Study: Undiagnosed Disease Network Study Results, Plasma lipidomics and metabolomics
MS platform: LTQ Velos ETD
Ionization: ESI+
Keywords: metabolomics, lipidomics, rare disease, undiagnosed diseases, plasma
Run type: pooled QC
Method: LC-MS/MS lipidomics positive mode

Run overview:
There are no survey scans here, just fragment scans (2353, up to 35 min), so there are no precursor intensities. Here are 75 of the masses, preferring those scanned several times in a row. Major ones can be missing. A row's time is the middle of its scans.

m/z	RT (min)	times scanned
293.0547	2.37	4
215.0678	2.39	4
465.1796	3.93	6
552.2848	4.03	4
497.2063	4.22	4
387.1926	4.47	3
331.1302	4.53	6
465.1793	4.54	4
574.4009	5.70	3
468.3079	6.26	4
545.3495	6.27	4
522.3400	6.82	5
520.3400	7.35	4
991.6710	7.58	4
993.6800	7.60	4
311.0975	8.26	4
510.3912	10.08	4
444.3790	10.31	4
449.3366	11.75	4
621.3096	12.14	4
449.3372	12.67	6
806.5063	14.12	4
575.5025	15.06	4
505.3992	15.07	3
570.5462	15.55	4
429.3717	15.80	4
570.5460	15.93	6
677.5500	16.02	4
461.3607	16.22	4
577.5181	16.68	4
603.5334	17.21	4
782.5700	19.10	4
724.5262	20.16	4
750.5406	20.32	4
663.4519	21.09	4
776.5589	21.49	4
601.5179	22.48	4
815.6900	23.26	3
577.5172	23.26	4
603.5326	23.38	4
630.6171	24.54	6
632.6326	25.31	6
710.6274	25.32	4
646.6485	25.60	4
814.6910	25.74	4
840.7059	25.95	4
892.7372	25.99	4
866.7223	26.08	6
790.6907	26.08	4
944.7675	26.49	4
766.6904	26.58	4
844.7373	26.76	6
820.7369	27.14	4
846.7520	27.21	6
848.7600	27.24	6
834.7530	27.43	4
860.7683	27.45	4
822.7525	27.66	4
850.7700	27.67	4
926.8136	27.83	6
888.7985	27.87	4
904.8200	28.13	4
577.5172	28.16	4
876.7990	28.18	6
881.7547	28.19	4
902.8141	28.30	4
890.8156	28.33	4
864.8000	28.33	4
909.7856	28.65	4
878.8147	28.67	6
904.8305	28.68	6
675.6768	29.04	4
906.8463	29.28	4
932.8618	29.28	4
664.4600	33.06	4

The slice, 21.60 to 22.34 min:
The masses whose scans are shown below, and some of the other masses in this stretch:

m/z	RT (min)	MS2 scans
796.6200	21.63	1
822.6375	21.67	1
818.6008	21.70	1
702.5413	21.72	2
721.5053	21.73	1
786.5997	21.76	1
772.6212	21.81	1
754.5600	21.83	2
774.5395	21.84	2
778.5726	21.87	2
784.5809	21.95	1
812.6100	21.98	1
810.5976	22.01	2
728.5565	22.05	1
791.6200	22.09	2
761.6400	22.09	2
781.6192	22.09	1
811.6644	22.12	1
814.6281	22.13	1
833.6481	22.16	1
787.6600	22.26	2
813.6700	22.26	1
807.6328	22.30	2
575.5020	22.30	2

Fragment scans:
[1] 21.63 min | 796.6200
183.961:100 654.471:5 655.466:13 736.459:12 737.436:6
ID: Best ion formula, uncertain: C46H87NO7P+. A better scan would help confirm this. Much of the strong signal is not assigned to this ion.

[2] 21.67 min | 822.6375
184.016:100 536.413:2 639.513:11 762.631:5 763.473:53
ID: A weak lead: PC O-40:5, C48H88NO7P, [M+H]+. A better scan would help confirm this.
Assigned peaks:
- 639.513 = C38H72O5P+
- 184.016 = C7H7NO3P+

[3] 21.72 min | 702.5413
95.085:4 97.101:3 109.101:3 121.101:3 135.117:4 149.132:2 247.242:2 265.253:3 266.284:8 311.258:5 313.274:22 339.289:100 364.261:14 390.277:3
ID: C39H77NO7P+; most likely C39H76NO7P as [M+H]+. No structure assigned. Likely class: Glycerophospholipids.
Assigned peaks:
- 364.261 = C18H39NO4P+
- 339.289 = C21H39O3+
- 313.274 = C19H37O3+
- 311.258 = C19H35O3+
- 266.284 = C18H36N+

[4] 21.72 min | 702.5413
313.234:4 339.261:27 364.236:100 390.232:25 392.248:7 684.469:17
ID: Best ion formula, uncertain: C39H77NO7P+. Likely class: Glycerophospholipids. A better scan would help confirm this.

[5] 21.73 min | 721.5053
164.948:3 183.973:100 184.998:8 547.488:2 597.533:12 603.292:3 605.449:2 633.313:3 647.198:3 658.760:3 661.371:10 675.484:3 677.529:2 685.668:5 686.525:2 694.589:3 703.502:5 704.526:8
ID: Best ion formula, uncertain: C38H73O12+. A better scan would help confirm this. Much of the strong signal is not assigned to this ion.

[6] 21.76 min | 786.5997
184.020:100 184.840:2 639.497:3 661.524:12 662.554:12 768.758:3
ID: Best ion formula, uncertain: C44H85NO8P+. A better scan would help confirm this.

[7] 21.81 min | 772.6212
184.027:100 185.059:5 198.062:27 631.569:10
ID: Best ion formula, uncertain: C44H87NO7P+. A better scan would help confirm this.

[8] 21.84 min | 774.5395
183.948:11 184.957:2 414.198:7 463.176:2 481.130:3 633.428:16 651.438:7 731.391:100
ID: Best ion formula, uncertain: C43H78NNaO7P+. A better scan would help confirm this. Much of the strong signal is not assigned to this ion.

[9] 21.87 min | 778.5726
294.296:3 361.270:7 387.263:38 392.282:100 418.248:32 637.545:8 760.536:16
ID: Best ion formula, uncertain: C45H81NO7P+.

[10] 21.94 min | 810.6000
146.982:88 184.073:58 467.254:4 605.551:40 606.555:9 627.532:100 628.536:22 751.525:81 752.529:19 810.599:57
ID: The ion is C44H86NNaO8P+. A better scan would help confirm this.
Assigned peaks:
- 810.599 = precursor
- 751.525 = C41H77NaO8P+ (C3H9N lost)
- 605.551 = C39H73O4+
- 146.982 = C2H5NaO4P+

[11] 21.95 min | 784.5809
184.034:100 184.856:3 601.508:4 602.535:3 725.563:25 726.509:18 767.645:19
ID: Best ion formula, uncertain: C44H83NO8P+. A better scan would help confirm this.

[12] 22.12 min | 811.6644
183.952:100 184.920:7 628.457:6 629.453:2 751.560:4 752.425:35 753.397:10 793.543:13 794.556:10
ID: Best ion formula, uncertain: C47H92N2O6P+. A better scan would help confirm this. Much of the strong signal is not assigned to this ion.

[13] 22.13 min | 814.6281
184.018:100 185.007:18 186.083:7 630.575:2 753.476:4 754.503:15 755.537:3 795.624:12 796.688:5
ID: Best ion formula, uncertain: C46H89NO8P+. A better scan would help confirm this. Much of the strong signal is not assigned to this ion.

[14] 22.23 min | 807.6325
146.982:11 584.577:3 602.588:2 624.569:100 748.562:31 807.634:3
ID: A weak lead: SM 40:2;O2, C45H89N2O6P, [M+Na]+.
Assigned peaks:
- 807.634 = precursor
- 748.562 = C42H80NNaO6P+ (C3H9N lost)
- 146.982 = C2H5NaO4P+

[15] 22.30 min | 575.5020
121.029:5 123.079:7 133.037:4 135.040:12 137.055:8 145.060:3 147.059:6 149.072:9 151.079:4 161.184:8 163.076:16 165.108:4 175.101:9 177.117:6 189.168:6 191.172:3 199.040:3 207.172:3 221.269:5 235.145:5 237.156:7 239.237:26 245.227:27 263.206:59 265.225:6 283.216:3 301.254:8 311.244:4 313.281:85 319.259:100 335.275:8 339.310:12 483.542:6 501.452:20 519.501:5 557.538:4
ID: Best ion formula, uncertain: C37H67O4+. Much of the strong signal is not assigned to this ion.

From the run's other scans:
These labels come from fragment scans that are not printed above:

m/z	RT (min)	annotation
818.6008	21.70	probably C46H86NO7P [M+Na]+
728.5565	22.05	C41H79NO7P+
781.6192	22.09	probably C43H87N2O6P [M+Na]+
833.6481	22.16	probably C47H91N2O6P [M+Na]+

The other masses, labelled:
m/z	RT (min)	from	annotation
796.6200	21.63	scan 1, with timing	probably [M+H]+ of the molecule that gives 818.6008 (C46H86NO7P)
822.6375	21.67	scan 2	tentatively PC O-40:5, C48H88NO7P [M+H]+
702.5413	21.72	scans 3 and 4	probably C39H76NO7P [M+H]+
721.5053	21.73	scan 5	tentatively C38H73O12+ (the spectrum may be mixed)
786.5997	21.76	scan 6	tentatively C44H85NO8P+
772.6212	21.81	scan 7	tentatively C44H87NO7P+
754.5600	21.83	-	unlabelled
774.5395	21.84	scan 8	tentatively C43H78NNaO7P+ (the spectrum may be mixed)
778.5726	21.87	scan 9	tentatively C45H81NO7P+
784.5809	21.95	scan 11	tentatively C44H83NO8P+
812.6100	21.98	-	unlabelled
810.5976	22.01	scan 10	probably C44H86NNaO8P+
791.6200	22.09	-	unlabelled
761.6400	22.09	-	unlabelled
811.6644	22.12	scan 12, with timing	probably [M+H]+ of the molecule that gives 833.6481 (C47H91N2O6P)
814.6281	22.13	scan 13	tentatively C46H89NO8P+ (the spectrum may be mixed)
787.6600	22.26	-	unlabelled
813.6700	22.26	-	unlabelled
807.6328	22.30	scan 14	tentatively SM 40:2;O2, C45H89N2O6P [M+Na]+
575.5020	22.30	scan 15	tentatively C37H67O4+ (the spectrum may be mixed)

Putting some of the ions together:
- At 21.70 min, 2 masses probably come from one molecule, C46H86NO7P: 818.6008 [M+Na]+ and 796.6200 [M+H]+.
- At 22.16 min, 2 masses probably come from one molecule, C47H91N2O6P: 833.6481 [M+Na]+ and 811.6644 [M+H]+.